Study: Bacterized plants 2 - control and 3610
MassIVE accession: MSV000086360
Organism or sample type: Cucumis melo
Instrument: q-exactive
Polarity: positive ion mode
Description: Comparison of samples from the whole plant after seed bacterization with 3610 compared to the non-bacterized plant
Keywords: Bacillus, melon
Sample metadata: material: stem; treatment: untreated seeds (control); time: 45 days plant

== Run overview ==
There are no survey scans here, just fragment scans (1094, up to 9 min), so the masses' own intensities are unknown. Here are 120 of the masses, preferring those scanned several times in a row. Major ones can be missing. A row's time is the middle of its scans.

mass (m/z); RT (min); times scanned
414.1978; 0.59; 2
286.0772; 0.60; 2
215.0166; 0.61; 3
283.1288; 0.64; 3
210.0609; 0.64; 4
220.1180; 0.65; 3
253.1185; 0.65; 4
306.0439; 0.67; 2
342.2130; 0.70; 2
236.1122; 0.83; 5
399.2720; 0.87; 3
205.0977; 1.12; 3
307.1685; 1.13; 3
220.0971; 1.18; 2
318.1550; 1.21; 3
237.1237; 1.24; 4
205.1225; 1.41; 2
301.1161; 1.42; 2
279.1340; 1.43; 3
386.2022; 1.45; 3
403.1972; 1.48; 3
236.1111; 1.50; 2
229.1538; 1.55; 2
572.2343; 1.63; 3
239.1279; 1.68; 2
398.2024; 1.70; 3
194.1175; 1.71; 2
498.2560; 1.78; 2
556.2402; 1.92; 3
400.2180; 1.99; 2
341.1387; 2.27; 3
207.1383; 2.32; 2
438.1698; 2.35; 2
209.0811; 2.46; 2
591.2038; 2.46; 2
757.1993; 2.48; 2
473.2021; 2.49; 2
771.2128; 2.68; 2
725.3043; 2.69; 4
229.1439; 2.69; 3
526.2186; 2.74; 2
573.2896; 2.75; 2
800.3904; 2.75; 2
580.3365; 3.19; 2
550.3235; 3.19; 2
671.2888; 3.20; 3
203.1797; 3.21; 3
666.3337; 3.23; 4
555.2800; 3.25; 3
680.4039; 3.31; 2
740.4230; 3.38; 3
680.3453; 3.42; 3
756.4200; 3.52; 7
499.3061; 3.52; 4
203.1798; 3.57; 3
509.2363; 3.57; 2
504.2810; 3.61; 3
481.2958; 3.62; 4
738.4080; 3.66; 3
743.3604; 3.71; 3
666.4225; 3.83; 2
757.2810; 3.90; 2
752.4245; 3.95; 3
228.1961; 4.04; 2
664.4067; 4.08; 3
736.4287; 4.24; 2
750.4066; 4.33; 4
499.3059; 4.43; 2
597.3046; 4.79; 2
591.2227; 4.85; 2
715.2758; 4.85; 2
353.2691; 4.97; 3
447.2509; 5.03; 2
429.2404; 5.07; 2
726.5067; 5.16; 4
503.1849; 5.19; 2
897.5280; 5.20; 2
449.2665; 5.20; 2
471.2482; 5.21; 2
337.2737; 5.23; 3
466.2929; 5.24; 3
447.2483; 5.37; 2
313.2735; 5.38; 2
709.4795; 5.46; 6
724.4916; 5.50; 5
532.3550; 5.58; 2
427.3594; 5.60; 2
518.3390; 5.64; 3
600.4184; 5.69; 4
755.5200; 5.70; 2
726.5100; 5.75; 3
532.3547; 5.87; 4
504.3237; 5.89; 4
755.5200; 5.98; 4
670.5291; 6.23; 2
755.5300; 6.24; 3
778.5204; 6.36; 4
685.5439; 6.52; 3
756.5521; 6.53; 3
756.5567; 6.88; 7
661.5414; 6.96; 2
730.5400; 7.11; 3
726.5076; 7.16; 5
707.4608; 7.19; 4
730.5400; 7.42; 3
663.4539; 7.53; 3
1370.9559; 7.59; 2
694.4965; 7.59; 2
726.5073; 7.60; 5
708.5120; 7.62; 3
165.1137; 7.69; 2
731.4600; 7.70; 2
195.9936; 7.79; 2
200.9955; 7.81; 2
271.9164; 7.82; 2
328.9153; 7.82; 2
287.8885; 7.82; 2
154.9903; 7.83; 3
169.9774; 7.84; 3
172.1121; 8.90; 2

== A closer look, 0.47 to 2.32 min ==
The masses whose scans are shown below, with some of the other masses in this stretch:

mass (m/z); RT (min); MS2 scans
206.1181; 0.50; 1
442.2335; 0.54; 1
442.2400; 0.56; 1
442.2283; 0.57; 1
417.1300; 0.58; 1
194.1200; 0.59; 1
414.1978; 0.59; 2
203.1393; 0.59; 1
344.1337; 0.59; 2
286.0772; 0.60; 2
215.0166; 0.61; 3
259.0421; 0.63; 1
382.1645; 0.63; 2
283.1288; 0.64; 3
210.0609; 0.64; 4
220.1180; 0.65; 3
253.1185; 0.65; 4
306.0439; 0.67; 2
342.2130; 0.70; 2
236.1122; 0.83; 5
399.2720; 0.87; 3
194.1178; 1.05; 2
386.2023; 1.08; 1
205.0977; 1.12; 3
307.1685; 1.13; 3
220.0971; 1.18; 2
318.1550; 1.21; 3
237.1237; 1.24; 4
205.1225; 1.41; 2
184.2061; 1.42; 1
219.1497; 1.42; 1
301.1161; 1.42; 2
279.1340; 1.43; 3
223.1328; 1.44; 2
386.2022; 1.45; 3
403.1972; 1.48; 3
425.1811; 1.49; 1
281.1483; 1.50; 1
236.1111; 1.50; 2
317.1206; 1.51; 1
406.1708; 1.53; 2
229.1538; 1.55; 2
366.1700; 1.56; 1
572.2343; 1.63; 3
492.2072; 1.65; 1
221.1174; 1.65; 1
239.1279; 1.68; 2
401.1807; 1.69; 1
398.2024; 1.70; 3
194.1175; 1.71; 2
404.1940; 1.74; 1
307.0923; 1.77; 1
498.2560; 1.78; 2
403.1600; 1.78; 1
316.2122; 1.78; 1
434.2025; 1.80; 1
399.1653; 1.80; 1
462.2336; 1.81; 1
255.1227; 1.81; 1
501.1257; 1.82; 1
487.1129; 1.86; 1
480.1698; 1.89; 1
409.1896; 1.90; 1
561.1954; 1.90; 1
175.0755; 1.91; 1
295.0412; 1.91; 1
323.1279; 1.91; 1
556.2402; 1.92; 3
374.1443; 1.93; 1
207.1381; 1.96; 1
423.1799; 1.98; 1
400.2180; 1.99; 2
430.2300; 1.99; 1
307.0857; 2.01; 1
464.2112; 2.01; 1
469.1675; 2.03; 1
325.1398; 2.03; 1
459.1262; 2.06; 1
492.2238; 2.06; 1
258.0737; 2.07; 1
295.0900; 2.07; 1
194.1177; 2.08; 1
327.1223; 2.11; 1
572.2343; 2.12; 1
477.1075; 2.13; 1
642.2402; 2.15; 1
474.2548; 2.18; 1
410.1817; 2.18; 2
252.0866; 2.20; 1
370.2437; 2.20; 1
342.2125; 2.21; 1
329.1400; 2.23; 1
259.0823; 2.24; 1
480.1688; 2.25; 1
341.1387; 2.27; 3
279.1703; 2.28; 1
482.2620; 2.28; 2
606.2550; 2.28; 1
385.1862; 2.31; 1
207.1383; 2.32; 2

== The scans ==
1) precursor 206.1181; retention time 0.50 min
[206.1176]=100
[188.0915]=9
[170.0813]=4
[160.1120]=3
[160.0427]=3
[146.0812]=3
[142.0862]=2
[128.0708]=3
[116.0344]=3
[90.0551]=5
Ion formula probably C12H16NO2+.

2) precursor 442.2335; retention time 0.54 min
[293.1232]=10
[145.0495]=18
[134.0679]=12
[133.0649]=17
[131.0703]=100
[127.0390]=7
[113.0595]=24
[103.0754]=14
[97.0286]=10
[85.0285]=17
Tentative formulas, best first: C24H32N3O5+ 0.67. Top candidate: [M+H]+ of C24H31N3O5. If C24H32N3O5+: fragments: 145.0495 C6H9O4+, 133.0649 C9H9O+, 131.0703 C6H11O3+, 127.0390 C6H7O3+, 113.0595 C6H9O2+, 103.0754 C5H11O2+, 97.0286 C5H5O2+, 85.0285 C4H5O2+. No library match.

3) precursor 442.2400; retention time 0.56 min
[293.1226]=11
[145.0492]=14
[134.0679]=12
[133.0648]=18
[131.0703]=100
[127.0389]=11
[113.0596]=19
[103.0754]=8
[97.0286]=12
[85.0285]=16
Low-mass fragments fit 103.0754 C5H11O2+, 97.0286 C5H5O2+, 85.0285 C4H5O2+. No confident formula. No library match.

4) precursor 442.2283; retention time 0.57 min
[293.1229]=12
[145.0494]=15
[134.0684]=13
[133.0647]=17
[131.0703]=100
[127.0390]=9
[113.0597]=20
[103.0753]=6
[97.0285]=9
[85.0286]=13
Tentative formulas, best first: C18H36NO11+ 0.73. Top candidate: [M+NH4]+ of C18H32O11. If C18H36NO11+: fragment formulas: 293.1229 C12H21O8+, 145.0494 C6H9O4+, 133.0647 C9H9O+, 131.0703 C6H11O3+, 127.0390 C6H7O3+, 113.0597 C6H9O2+, 103.0753 C5H11O2+, 97.0285 C5H5O2+, 85.0286 C4H5O2+. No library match.

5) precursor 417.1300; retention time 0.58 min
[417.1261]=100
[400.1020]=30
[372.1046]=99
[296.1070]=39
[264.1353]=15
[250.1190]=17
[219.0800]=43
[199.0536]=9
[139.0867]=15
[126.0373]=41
Best formula C16H30N2O4S2 as [M+K]+; not identified further.
Peak assignments: 126.0373 C6H8NS+; 139.0867 C7H11N2O+; 264.1353 C13H23KNO2+; 296.1070 C13H23KNO2S+; 372.1046 C15H27KNO3S2+ (CH3NO lost); 400.1020 C16H27KNO4S2+ (NH3 lost); 417.1261 C16H30KN2O4S2+ (precursor)

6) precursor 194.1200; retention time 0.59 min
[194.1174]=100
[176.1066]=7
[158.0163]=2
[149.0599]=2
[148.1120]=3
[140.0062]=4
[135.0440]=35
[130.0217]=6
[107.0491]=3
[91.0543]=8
Ion C11H16NO2+, likely [M+H]+ of C11H15NO2; structure open. Confidence 0.84.
Possible structures for C11H15NO2 [M+H]+ (probability): 0.04 1,3-Benzodioxolylbutanamine, CCC(N)Cc1ccc2c(c1)OCO2; 0.03 CNC(C)Cc1cccc(C(=O)O)c1 (in silico); 0.03 2-phenyl-2-(propan-2-ylamino)acetic acid, CC(C)NC(C(=O)O)c1ccccc1; 0.90 not listed
Peak assignments: 91.0543 C7H7+; 107.0491 C7H7O+ (C4H9NO lost); 135.0440 C8H7O2+ (C3H9N lost); 148.1120 C10H14N+ (CH2O2 lost); 149.0599 C9H9O2+ (C2H7N lost); 176.1066 C11H14NO+ (H2O lost); 194.1174 C11H16NO2+ (precursor)

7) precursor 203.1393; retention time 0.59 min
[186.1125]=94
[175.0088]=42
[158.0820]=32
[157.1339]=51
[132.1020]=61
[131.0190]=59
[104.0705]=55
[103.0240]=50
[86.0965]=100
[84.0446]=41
Ion C9H19N2O3+, likely [M+H]+ of C9H18N2O3; structure open. Confidence 0.78.
Possible structures for C9H18N2O3 [M+H]+ (probability): 0.22 H-Beta-Ala-Leu-OH, CC(C)CC(NC(=O)CCN)C(=O)O; 0.07 Ala-Ile, CCC(C)C(NC(=O)C(C)N)C(=O)O; 0.71 not listed
Peak assignments: 84.0446 C4H6NO+; 86.0965 C5H12N+; 104.0705 C4H10NO2+ (C5H9NO lost); 132.1020 C6H14NO2+ (C3H5NO lost); 157.1339 C8H17N2O+ (CH2O2 lost); 158.0820 C7H12NO3+ (C2H7N lost); 186.1125 C9H16NO3+ (NH3 lost)

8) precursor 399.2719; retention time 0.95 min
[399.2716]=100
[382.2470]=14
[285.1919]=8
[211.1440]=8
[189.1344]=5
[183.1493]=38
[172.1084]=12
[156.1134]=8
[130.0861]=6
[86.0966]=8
Ion C18H35N6O4+, likely [M+H]+ of C18H34N6O4; structure open. Confidence 0.99.
Peak assignments: 86.0966 C5H12N+; 130.0861 C6H12NO2+; 156.1134 C7H14N3O+; 172.1084 C7H14N3O2+; 183.1493 C10H19N2O+; 189.1344 C7H17N4O2+; 211.1440 C11H19N2O2+; 285.1919 C13H25N4O3+; 382.2470 C18H32N5O4+ (NH3 lost); 399.2716 C18H35N6O4+ (precursor)

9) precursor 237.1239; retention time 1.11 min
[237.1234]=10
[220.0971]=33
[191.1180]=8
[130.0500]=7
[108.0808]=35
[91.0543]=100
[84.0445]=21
Ion C12H17N2O3+, likely [M+H]+ of C12H16N2O3; structure open. Confidence 0.99. Class: Carboxylic acids and derivatives.
Possible structures for C12H16N2O3 [M+H]+ (probability): 0.22 2-amino-5-(benzylamino)-5-oxopentanoic acid, NC(CCC(=O)NCc1ccccc1)C(=O)O (in silico); 0.78 not listed
Peak assignments: 84.0445 C4H6NO+; 91.0543 C7H7+; 108.0808 C7H10N+; 130.0500 C5H8NO3+; 191.1180 C11H15N2O+ (CH2O2 lost); 220.0971 C12H14NO3+ (NH3 lost); 237.1234 C12H17N2O3+ (precursor)

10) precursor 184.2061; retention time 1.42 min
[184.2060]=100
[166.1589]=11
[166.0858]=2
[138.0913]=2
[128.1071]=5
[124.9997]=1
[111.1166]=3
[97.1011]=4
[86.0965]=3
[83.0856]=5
Ion C12H26N+, likely [M+H]+ of C12H25N; structure open.

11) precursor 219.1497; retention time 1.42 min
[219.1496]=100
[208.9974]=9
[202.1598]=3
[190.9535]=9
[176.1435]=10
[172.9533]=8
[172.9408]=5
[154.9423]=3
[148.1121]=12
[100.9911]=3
Ion formula probably C13H19N2O+. This scan alone may not settle the call.

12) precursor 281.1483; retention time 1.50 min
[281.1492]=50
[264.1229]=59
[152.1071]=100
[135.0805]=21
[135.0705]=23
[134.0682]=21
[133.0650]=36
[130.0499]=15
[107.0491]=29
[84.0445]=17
Ion C14H21N2O4+, likely [M+H]+ of C14H20N2O4; structure open. Confidence 0.78.
Peak assignments: 84.0445 C4H6NO+; 107.0491 C7H7O+; 130.0499 C5H8NO3+; 133.0650 C9H9O+; 135.0805 C9H11O+; 152.1071 C9H14NO+; 264.1229 C14H18NO4+ (NH3 lost); 281.1492 C14H21N2O4+ (precursor)

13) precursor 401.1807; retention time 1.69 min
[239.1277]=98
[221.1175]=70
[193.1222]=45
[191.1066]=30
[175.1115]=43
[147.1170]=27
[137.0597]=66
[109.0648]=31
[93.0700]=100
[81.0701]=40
Ion C19H29O9+, likely [M+H]+ of C19H28O9; structure open. Confidence 0.78.
Peak assignments: 81.0701 C6H9+; 93.0700 C7H9+; 109.0648 C7H9O+; 137.0597 C8H9O2+; 147.1170 C11H15+; 175.1115 C12H15O+; 191.1066 C12H15O2+; 193.1222 C12H17O2+; 221.1175 C13H17O3+; 239.1277 C13H19O4+

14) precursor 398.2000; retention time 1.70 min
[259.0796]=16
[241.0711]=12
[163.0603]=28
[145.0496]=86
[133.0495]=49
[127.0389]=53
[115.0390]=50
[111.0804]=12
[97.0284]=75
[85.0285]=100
Tentatively C=C(C)CCOC1OC(COC2OCC(O)C(O)C2O)C(O)C(O)C1O or a related isomer (C16H28O10, [M+NH4]+). Confidence 0.52. Class: Fatty Acyls.
Possible structures for C16H28O10 [M+NH4]+ (probability): 0.08 C=C(C)CCOC1OC(COC2OCC(O)C(O)C2O)C(O)C(O)C1O; 0.05 C=C(C)CCOC1OC(COC2OC(CO)C(O)C2O)C(O)C(O)C1O; 0.05 CCC=CCOC1OC(COC2OCC(O)C(O)C2O)C(O)C(O)C1O; 0.82 not listed
Peak assignments: 85.0285 C4H5O2+; 97.0284 C5H5O2+; 111.0804 C7H11O+; 115.0390 C5H7O3+; 127.0389 C6H7O3+; 133.0495 C5H9O4+; 145.0496 C6H9O4+; 163.0603 C6H11O5+

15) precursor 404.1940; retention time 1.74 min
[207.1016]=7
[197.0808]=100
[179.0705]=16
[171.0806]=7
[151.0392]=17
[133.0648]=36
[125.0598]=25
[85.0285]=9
Low-mass fragments fit 125.0598 C7H9O2+, 85.0285 C4H5O2+. Tentative formulas, best first: C18H30NO9+ 0.19. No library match.

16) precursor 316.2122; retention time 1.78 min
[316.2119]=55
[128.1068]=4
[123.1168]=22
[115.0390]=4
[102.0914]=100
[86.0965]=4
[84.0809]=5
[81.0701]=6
Ion C16H30NO5+, likely [M+H]+ of C16H29NO5; structure open. Confidence 0.90. Class: Fatty Acyls.
Possible structures for C16H29NO5 [M+H]+ (probability): 0.11 COC(=O)CCC(=O)OCCN1C(C)(C)CC(O)CC1(C)C; 0.03 CC1(C)CC(OC(=O)CCCC(=O)O)CC(C)(C)N1CCO (in silico); 0.03 COC(=O)CCC(=O)OC1CC(C)(C)N(CCO)C(C)(C)C1 (in silico); 0.83 not listed
Peak assignments: 81.0701 C6H9+; 84.0809 C5H10N+; 86.0965 C5H12N+; 102.0914 C5H12NO+; 115.0390 C5H7O3+; 123.1168 C9H15+; 128.1068 C7H14NO+; 316.2119 C16H30NO5+ (precursor)

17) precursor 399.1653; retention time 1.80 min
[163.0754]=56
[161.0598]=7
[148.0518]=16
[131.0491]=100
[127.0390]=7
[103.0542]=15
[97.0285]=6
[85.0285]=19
Tentatively COc1cc(C=CCO)ccc1OC(CO)COC1OC(CO)C(O)C(O)C1O or a related isomer (C19H28O10, [M+H-H2O]+). Confidence 0.51.
Possible structures for C19H28O10 [M+H-H2O]+ (probability): 0.14 COc1cc(C=CCO)ccc1OC(CO)COC1OC(CO)C(O)C(O)C1O; 0.04 COc1cc(C=CCOC(CO)COC2OC(CO)C(O)C(O)C2O)ccc1O; 0.82 not listed
Peak assignments: 85.0285 C4H5O2+; 97.0285 C5H5O2+; 103.0542 C8H7+; 127.0390 C6H7O3+; 131.0491 C9H7O+; 148.0518 C9H8O2+•; 161.0598 C10H9O2+; 163.0754 C10H11O2+

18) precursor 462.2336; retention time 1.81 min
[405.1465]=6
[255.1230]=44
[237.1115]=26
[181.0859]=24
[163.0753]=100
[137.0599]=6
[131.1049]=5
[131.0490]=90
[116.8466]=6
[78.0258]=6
Ion formula probably C21H36NO10+. Confidence 0.51.
Peak assignments: 131.0490 C9H7O+; 137.0599 C8H9O2+; 163.0753 C10H11O2+; 181.0859 C10H13O3+; 237.1115 C13H17O4+; 255.1230 C13H19O5+

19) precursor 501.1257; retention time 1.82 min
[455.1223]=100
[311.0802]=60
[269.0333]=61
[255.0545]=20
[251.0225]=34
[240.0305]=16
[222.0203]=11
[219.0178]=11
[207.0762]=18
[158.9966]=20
Tentative formulas, best first: C23H25N4O5S2+ 0.15. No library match.

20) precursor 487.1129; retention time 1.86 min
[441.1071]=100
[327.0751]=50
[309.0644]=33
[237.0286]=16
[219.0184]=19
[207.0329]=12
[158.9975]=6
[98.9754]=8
Likely metal adduct ion. Confidence 0.55.

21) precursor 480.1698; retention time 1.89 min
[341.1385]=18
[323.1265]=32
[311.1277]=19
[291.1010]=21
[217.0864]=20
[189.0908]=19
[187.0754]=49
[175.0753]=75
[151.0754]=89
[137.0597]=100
Ion C23H30NO8S+, likely [M+H]+ of C23H29NO8S; structure open. Confidence 0.90.
Possible structures for C23H29NO8S [M+H]+ (probability): 0.16 COc1cc(C2OCC(C(SCC(N)C(=O)O)c3ccc(O)c(OC)c3)C2CO)ccc1O (in silico); 0.84 not listed
Peak assignments: 137.0597 C8H9O2+; 151.0754 C9H11O2+; 175.0753 C11H11O2+; 187.0754 C12H11O2+; 189.0908 C12H13O2+; 217.0864 C13H13O3+; 311.1277 C19H19O4+; 323.1265 C20H19O4+; 341.1385 C20H21O5+

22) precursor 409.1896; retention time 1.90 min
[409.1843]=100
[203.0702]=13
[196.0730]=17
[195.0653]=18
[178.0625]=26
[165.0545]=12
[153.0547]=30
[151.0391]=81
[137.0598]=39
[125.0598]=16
Tentative formulas, best first: C18H33O8S+ 0.16. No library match.

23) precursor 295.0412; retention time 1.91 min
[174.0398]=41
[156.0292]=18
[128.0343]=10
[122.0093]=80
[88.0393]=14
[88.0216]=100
Ion formula probably C9H15N2O5S2+. Another ion of the same compound would help confirm this. Confidence 0.65.
Peak assignments: 88.0216 C3H6NS+; 88.0393 C3H6NO2+; 128.0343 C5H6NO3+; 156.0292 C6H6NO4+

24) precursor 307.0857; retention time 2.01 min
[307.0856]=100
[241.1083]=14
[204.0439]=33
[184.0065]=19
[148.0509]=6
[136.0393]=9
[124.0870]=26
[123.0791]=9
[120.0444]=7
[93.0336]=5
Likely Cc1cc(C)nc(NS(=O)(=O)c2ccc(NC=O)cc2)n1 (C13H14N4O3S, [M+H]+). Confidence 0.73. Class: Benzene and substituted derivatives.
Possible structures for C13H14N4O3S [M+H]+ (probability): 0.73 Cc1cc(C)nc(NS(=O)(=O)c2ccc(NC=O)cc2)n1; 0.27 not listed
Peak assignments: 93.0336 C6H5O+; 120.0444 C7H6NO+ (piece *c1ccc(NC=O)cc1); 123.0791 C6H9N3+•; 124.0870 C6H10N3+ (piece *Nc1nc(C)cc(C)n1); 136.0393 C7H6NO2+; 148.0509 C7H6N3O+; 184.0065 C7H6NO3S+ (piece *S(=O)(=O)c1ccc(NC=O)cc1); 204.0439 C6H10N3O3S+; 241.1083 C13H13N4O+ (H2O2S lost); 307.0856 C13H15N4O3S+ (precursor)

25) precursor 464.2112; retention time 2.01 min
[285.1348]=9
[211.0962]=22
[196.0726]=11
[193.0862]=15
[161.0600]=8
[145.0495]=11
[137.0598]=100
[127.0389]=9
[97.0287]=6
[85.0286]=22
Low-mass fragments fit 97.0287 C5H5O2+, 85.0286 C4H5O2+. Tentative formulas, best first: C20H34NO11+ 0.29. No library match.

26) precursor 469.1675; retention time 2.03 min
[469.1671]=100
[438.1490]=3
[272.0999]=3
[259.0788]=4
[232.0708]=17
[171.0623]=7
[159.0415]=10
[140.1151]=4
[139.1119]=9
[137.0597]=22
Tentatively CCC(C)(O)C(O)C(=O)OCc1ccc(OC2OC(CO)C(O)C(O)C2O)c(OC)c1 or a related isomer (C20H30O11, [M+Na]+). Confidence 0.62. Class: Organooxygen compounds.
Possible structures for C20H30O11 [M+Na]+ (probability): 0.47 CCC(C)(O)C(O)C(=O)OCc1ccc(OC2OC(CO)C(O)C(O)C2O)c(OC)c1; 0.05 COC(=O)CCc1ccc(OC(CO)COC2OC(CO)C(O)C(O)C2O)c(OC)c1 (in silico); 0.48 not listed
Peak assignments: 137.0597 C8H9O2+; 139.1119 C9H15O+; 159.0415 C8H8NaO2+; 171.0623 C6H12NaO4+; 232.0708 C11H13NaO4+•; 259.0788 C9H16NaO7+; 438.1490 C19H27NaO10+•; 469.1671 C20H30NaO11+ (precursor)

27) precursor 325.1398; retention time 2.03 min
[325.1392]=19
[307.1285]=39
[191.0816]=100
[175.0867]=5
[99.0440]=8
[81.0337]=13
Likely Quinoxalinedione + 2Methyl +, Cc1cc2[nH]c(=O)c(=O)n(CC(O)C(O)C(O)CO)c2cc1C (C15H20N2O6, [M+H]+). Confidence 0.84. Class: Diazanaphthalenes.
Possible structures for C15H20N2O6 [M+H]+ (probability): 0.84 Quinoxalinedione + 2Methyl +, Cc1cc2[nH]c(=O)c(=O)n(CC(O)C(O)C(O)CO)c2cc1C; 0.16 not listed
Peak assignments: 81.0337 C5H5O+; 99.0440 C5H7O2+; 175.0867 C10H11N2O+; 191.0816 C10H11N2O2+ (piece *n1c(=O)c(=O)[nH]c2cc(C)c(C)cc21); 307.1285 C15H19N2O5+ (H2O lost); 325.1392 C15H21N2O6+ (precursor)

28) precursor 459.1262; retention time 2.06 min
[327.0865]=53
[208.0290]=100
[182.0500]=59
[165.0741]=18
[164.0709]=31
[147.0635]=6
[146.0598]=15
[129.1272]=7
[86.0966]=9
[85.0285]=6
Likely CSc1nc(NC(=O)NC(C(=O)O)C(C)O)c2ncn(C3OC(CO)C(O)C3O)c2n1 (C16H22N6O8S, [M+H]+). Confidence 0.70.
Possible structures for C16H22N6O8S [M+H]+ (probability): 0.70 CSc1nc(NC(=O)NC(C(=O)O)C(C)O)c2ncn(C3OC(CO)C(O)C3O)c2n1; 0.30 not listed
Peak assignments: 85.0285 C4H5O2+; 86.0966 C5H12N+; 129.1272 C8H17O+; 146.0598 C9H8NO+; 164.0709 C9H10NO2+; 182.0500 C6H8N5S+; 208.0290 C7H6N5OS+

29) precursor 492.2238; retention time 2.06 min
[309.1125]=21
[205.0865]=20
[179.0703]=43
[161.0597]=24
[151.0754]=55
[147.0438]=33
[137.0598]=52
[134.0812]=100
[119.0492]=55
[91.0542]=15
Tentative formulas, best first: C25H34NO9+ 0.74. Top candidate: [M+NH4]+ of C25H30O9. If C25H34NO9+: assigned product ions: 205.0865 C12H13O3+, 179.0703 C10H11O3+, 161.0597 C10H9O2+, 151.0754 C9H11O2+, 147.0438 C9H7O2+, 137.0598 C8H9O2+, 119.0492 C8H7O+, 91.0542 C7H7+. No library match.

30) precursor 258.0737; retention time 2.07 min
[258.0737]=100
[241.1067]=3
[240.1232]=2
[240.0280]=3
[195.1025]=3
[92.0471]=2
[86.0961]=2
Composition C12H13NNaO4+; not identified further. Another ion of the same compound would help confirm this.

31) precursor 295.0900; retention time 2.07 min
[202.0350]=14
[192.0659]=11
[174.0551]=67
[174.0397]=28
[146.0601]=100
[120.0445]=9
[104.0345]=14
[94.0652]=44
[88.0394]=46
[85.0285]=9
Low-mass fragments fit 104.0345 C3H6NO3+, 94.0652 C6H8N+, 88.0394 C3H6NO2+, 85.0285 C4H5O2+. No confident formula. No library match.

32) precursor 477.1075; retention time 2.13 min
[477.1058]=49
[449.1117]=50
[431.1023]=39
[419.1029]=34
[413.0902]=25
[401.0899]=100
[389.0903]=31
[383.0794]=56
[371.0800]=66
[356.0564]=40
Losses from the precursor: CO to 449.1117, CH2O2 to 431.1023, CH2O2 + H2O to 413.0902. Tentative formulas, best first: C28H17N2O6+ 0.23. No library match.

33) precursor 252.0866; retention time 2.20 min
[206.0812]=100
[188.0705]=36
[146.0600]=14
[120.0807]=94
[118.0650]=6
Likely n-carboxyacetyl-d-phenylalanine, O=C(O)CC(=O)NC(Cc1ccccc1)C(=O)O (C12H13NO5, [M+H]+). Confidence 0.75. Class: Carboxylic acids and derivatives.
Possible structures for C12H13NO5 [M+H]+ (probability): 0.75 n-carboxyacetyl-d-phenylalanine, O=C(O)CC(=O)NC(Cc1ccccc1)C(=O)O; 0.25 not listed
Peak assignments: 118.0650 C8H8N+; 120.0807 C8H10N+ phenylalanine immonium; 146.0600 C9H8NO+; 188.0705 C11H10NO2+ (CH2O2 + H2O lost); 206.0812 C11H12NO3+ (CH2O2 lost)

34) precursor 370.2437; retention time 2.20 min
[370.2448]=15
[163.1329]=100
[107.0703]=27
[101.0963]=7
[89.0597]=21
Tentative formulas, best first: C16H36NO8+ 0.81. Top candidate: [M+NH4]+ of C16H32O8. If C16H36NO8+: peaks explained: 163.1329 C8H19O3+, 107.0703 C4H11O3+, 101.0963 C6H13O+, 89.0597 C4H9O2+. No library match.

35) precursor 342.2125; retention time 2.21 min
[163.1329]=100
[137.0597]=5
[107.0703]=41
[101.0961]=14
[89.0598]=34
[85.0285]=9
[M+NH4]+ of C14H28O8; probably CCCCOCCOCCOC1OC(CO)C(O)C(O)C1O or a near isomer. Confidence 0.74.
Peak assignments: 85.0285 C4H5O2+; 89.0598 C4H9O2+; 101.0961 C6H13O+; 107.0703 C4H11O3+; 137.0597 C8H9O2+; 163.1329 C8H19O3+

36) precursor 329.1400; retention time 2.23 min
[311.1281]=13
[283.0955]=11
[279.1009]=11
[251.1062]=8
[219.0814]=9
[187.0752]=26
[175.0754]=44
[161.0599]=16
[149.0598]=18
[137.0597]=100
Composition C19H21O5+; not identified further. Confidence 1.00.
Peak assignments: 137.0597 C8H9O2+; 149.0598 C9H9O2+; 161.0599 C10H9O2+; 175.0754 C11H11O2+; 187.0752 C12H11O2+; 219.0814 C16H11O+; 251.1062 C17H15O2+ (C2H6O3 lost); 279.1009 C18H15O3+; 283.0955 C17H15O4+ (C2H6O lost); 311.1281 C19H19O4+ (H2O lost)

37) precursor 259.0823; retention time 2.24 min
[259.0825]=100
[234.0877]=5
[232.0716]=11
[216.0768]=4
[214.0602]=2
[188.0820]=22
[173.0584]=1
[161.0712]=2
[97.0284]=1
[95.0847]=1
Ion C12H11N4O3+, likely [M+H]+ of C12H10N4O3; structure open. Confidence 0.98. Class: Pteridines and derivatives.
Possible structures for C12H10N4O3 [M+H]+ (probability): 0.12 8-methoxy-7-methyl-1H-benzo[g]pteridine-2,4-dione, COc1cc2nc3[nH]c(=O)[nH]c(=O)c3nc2cc1C; 0.07 Cc1cc2[nH]c3nc(=O)[nH]c(=O)c-3nc2c(O)c1C (in silico); 0.81 not listed
Peak assignments: 97.0284 C5H5O2+; 161.0712 C9H9N2O+ (C3H2N2O2 lost); 188.0820 C10H10N3O+ (C2HNO2 lost); 214.0602 C11H8N3O2+ (CH3NO lost); 216.0768 C11H10N3O2+ (HNCO lost); 232.0716 C11H10N3O3+ (HCN lost); 259.0825 C12H11N4O3+ (precursor)

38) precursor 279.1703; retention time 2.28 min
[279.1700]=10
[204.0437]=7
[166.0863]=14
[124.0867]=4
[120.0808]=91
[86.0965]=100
Tentatively H-Leu-Phe-OH, CC(C)CC(N)C(=O)NC(Cc1ccccc1)C(=O)O or a related isomer (C15H22N2O3, [M+H]+). Confidence 0.53. Class: Carboxylic acids and derivatives.
Peak assignments: 86.0965 C5H12N+; 120.0808 C8H10N+; 166.0863 C9H12NO2+; 279.1700 C15H23N2O3+ (precursor)

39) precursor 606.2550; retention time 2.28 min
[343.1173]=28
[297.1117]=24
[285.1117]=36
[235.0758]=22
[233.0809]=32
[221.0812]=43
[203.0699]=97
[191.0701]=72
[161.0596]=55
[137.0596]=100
Ion C30H40NO12+, likely [M+NH4]+ of C30H36O12; structure open. Confidence 0.99.
Peak assignments: 137.0596 C8H9O2+; 161.0596 C10H9O2+; 191.0701 C11H11O3+; 203.0699 C12H11O3+; 221.0812 C12H13O4+; 233.0809 C13H13O4+; 235.0758 C16H11O2+; 285.1117 C17H17O4+; 297.1117 C18H17O4+; 343.1173 C19H19O6+

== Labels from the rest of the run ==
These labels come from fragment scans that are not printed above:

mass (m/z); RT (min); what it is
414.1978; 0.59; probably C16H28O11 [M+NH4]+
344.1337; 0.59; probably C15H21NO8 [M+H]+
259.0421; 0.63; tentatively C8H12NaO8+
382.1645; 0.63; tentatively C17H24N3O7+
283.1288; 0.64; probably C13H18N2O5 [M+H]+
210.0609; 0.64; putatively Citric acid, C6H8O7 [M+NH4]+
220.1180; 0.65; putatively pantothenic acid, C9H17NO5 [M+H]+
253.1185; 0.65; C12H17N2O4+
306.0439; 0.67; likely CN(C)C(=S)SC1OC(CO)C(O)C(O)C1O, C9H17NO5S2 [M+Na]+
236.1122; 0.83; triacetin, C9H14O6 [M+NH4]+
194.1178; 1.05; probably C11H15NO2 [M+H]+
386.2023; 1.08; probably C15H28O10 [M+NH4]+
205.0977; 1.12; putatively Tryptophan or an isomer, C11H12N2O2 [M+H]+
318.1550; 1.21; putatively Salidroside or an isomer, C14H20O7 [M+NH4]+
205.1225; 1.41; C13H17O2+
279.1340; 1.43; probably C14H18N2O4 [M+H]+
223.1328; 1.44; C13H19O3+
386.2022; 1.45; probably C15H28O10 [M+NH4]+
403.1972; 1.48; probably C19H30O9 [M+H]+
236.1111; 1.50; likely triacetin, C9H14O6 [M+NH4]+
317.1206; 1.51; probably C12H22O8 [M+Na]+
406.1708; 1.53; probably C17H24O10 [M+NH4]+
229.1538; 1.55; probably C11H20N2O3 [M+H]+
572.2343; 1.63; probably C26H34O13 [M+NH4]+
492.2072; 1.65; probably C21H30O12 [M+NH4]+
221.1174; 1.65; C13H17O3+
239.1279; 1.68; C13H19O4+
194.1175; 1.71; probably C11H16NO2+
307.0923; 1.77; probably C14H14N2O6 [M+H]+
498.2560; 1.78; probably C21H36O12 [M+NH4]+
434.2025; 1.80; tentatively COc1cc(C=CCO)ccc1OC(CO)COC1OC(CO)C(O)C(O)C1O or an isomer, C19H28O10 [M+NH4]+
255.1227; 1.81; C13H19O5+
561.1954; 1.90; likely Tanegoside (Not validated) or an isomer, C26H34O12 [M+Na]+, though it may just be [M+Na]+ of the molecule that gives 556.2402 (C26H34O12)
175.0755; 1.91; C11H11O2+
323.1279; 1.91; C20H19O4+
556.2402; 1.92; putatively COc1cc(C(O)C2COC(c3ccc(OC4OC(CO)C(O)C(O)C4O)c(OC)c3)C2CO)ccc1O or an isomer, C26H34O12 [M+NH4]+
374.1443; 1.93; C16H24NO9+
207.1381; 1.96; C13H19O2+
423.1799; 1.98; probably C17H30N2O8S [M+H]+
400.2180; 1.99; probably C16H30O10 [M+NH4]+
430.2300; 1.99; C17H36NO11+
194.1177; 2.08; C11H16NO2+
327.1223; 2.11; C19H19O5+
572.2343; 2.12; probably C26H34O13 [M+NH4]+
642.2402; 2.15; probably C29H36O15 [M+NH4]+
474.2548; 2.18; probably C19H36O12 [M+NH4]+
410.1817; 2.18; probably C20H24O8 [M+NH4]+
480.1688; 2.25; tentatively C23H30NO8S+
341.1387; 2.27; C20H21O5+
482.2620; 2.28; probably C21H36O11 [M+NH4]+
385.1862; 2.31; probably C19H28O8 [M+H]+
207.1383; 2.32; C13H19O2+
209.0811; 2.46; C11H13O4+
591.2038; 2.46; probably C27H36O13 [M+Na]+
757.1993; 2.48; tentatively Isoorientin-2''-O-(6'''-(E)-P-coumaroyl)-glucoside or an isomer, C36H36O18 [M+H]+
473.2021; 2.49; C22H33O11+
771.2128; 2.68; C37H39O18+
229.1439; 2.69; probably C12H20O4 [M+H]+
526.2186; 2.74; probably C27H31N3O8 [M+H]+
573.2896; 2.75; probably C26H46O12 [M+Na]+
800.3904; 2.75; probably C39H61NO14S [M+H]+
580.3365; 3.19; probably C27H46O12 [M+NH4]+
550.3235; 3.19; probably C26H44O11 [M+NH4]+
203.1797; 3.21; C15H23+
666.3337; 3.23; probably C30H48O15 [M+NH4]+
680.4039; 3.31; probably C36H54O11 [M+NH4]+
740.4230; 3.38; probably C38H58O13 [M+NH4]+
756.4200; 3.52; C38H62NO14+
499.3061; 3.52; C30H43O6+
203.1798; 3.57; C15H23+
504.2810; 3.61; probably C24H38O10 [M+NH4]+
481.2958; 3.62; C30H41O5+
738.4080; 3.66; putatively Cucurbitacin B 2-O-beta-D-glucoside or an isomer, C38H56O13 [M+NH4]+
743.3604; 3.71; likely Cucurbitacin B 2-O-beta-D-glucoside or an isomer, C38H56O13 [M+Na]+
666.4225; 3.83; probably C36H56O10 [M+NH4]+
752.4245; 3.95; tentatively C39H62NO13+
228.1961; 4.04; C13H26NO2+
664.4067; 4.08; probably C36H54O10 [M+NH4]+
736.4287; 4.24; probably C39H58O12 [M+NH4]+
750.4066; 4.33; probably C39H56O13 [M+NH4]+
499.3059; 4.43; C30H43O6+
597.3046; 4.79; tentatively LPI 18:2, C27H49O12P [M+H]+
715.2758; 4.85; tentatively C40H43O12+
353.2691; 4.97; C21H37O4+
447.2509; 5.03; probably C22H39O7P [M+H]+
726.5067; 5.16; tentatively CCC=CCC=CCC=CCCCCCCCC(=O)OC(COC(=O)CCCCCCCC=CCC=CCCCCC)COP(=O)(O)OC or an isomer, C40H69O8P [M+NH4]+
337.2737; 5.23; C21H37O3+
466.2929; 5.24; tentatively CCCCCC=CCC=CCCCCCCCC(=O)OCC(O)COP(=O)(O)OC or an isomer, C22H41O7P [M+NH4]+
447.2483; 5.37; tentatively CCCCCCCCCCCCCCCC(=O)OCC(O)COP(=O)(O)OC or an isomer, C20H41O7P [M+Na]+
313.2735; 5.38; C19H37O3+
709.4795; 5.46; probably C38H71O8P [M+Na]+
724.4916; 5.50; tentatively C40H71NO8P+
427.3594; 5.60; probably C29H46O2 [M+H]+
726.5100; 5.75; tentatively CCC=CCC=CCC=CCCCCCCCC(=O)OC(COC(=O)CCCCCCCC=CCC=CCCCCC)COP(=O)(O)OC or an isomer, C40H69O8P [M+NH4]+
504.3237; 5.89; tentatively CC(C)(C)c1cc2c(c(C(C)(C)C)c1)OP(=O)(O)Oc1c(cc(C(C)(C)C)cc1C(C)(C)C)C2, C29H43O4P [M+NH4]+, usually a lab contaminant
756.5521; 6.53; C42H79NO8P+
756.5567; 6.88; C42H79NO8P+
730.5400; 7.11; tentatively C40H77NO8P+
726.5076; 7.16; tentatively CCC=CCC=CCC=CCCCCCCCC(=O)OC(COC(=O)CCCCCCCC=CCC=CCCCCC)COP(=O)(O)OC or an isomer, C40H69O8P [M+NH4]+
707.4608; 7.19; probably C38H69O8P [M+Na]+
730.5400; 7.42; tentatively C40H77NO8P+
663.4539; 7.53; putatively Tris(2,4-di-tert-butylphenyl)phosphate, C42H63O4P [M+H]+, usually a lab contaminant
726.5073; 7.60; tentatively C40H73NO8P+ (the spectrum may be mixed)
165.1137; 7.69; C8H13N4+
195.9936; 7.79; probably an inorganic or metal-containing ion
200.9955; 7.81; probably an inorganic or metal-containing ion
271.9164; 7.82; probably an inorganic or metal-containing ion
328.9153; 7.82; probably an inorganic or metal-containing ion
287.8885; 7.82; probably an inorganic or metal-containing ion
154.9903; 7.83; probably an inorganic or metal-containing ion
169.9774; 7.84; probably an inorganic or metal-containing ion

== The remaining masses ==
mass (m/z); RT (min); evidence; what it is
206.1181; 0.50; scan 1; tentatively C12H16NO2+
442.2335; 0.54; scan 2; no label
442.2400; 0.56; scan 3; no label
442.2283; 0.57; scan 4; no label
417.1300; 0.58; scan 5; probably C16H30N2O4S2 [M+K]+
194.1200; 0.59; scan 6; probably C11H15NO2 [M+H]+
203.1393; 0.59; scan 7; probably C9H18N2O3 [M+H]+
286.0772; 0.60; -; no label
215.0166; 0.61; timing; probably [M+Na]+ of the molecule that gives 210.0609 (putatively Citric acid)
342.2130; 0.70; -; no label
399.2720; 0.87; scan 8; probably C18H34N6O4 [M+H]+
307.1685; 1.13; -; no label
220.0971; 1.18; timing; probably [M+H-NH3]+ of the molecule that gives 237.1237 (C12H16N2O3)
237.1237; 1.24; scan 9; probably C12H16N2O3 [M+H]+
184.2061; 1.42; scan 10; probably C12H25N [M+H]+
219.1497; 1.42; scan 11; tentatively C13H19N2O+
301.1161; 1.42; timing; probably [M+Na]+ of the molecule that gives 279.1340 (C14H18N2O4)
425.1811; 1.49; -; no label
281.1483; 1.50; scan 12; probably C14H20N2O4 [M+H]+
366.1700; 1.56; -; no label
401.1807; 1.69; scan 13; probably C19H28O9 [M+H]+
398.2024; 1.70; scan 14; tentatively C=C(C)CCOC1OC(COC2OCC(O)C(O)C2O)C(O)C(O)C1O or an isomer, C16H28O10 [M+NH4]+
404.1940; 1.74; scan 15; no label
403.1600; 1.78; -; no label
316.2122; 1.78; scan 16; probably C16H29NO5 [M+H]+
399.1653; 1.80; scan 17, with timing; probably [M+H-H2O]+ of the molecule that gives 434.2025 (tentatively COc1cc(C=CCO)ccc1OC(CO)COC1OC(CO)C(O)C(O)C1O or an isomer)
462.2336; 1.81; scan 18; tentatively C21H36NO10+
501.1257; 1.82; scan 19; no label
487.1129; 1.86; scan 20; probably a metal adduct ion
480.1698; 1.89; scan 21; probably C23H29NO8S [M+H]+
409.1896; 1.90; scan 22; no label
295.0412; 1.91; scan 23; tentatively C9H15N2O5S2+
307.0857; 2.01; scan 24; likely Cc1cc(C)nc(NS(=O)(=O)c2ccc(NC=O)cc2)n1, C13H14N4O3S [M+H]+
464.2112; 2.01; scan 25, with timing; probably [M+NH4]+ of the molecule that gives 469.1675 (C20H30O11)
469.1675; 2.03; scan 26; tentatively CCC(C)(O)C(O)C(=O)OCc1ccc(OC2OC(CO)C(O)C(O)C2O)c(OC)c1 or an isomer, C20H30O11 [M+Na]+
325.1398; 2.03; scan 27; likely Quinoxalinedione + 2Methyl +, C15H20N2O6 [M+H]+
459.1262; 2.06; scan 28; likely CSc1nc(NC(=O)NC(C(=O)O)C(C)O)c2ncn(C3OC(CO)C(O)C3O)c2n1, C16H22N6O8S [M+H]+
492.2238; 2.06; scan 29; no label
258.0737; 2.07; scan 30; probably C12H13NNaO4+
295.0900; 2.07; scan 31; no label
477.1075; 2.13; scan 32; no label
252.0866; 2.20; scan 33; likely n-carboxyacetyl-d-phenylalanine, C12H13NO5 [M+H]+
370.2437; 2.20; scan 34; no label
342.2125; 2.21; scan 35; likely CCCCOCCOCCOC1OC(CO)C(O)C(O)C1O or an isomer, C14H28O8 [M+NH4]+, usually a lab contaminant
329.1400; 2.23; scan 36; C19H21O5+
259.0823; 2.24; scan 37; probably C12H10N4O3 [M+H]+
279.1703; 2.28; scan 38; tentatively H-Leu-Phe-OH or an isomer, C15H22N2O3 [M+H]+
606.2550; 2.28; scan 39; probably C30H36O12 [M+NH4]+
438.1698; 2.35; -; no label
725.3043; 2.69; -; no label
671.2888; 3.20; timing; probably [M+Na]+ of the molecule that gives 666.3337 (C30H48O15)
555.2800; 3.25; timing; probably [M+Na]+ of the molecule that gives 550.3235 (C26H44O11)
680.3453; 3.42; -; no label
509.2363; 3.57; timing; probably [M+Na]+ of the molecule that gives 504.2810 (C24H38O10)
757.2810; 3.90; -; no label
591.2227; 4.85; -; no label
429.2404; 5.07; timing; probably [M+H-H2O]+ of the molecule that gives 447.2509 (C22H39O7P)
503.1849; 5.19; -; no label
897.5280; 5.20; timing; probably [2M+H]+ of the molecule that gives 466.2929 (tentatively CCCCCC=CCC=CCCCCCCCC(=O)OCC(O)COP(=O)(O)OC or an isomer)
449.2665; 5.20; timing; probably [M+H]+ of the molecule that gives 466.2929 (tentatively CCCCCC=CCC=CCCCCCCCC(=O)OCC(O)COP(=O)(O)OC or an isomer)
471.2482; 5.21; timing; probably [M+Na]+ of the molecule that gives 466.2929 (tentatively CCCCCC=CCC=CCCCCCCCC(=O)OCC(O)COP(=O)(O)OC or an isomer)
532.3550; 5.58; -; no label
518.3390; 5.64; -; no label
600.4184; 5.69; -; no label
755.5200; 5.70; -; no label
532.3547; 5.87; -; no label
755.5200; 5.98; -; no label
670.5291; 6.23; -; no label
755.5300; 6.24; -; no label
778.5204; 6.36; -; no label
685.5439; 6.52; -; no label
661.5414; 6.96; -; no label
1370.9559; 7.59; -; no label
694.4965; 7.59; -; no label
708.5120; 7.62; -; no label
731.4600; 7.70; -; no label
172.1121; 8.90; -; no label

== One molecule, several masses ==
- At 0.64 min, 2 masses probably come from one molecule, putatively Citric acid (C6H8O7): 210.0609 [M+NH4]+ and 215.0166 [M+Na]+.
- At 1.24 min, 2 masses probably come from one molecule, C12H16N2O3: 237.1237 [M+H]+ and 220.0971 [M+H-NH3]+.
- At 1.43 min, 2 masses probably come from one molecule, C14H18N2O4: 279.1340 [M+H]+ and 301.1161 [M+Na]+.
- At 1.80 min, 2 masses probably come from one molecule, tentatively COc1cc(C=CCO)ccc1OC(CO)COC1OC(CO)C(O)C(O)C1O or an isomer (C19H28O10): 434.2025 [M+NH4]+ and 399.1653 [M+H-H2O]+.
- At 2.03 min, 2 masses probably come from one molecule, tentatively CCC(C)(O)C(O)C(=O)OCc1ccc(OC2OC(CO)C(O)C(O)C2O)c(OC)c1 or an isomer (C20H30O11): 469.1675 [M+Na]+ and 464.2112 [M+NH4]+.
- At 3.19 min, 2 masses probably come from one molecule, C26H44O11: 550.3235 [M+NH4]+ and 555.2800 [M+Na]+.
- At 3.23 min, 2 masses probably come from one molecule, C30H48O15: 666.3337 [M+NH4]+ and 671.2888 [M+Na]+.
- At 3.61 min, 2 masses probably come from one molecule, C24H38O10: 504.2810 [M+NH4]+ and 509.2363 [M+Na]+.
- At 5.03 min, 2 masses probably come from one molecule, C22H39O7P: 447.2509 [M+H]+ and 429.2404 [M+H-H2O]+.
- At 5.24 min, 4 masses probably come from one molecule, tentatively CCCCCC=CCC=CCCCCCCCC(=O)OCC(O)COP(=O)(O)OC or an isomer (C22H41O7P): 466.2929 [M+NH4]+, 449.2665 [M+H]+, 471.2482 [M+Na]+ and 897.5280 [2M+H]+.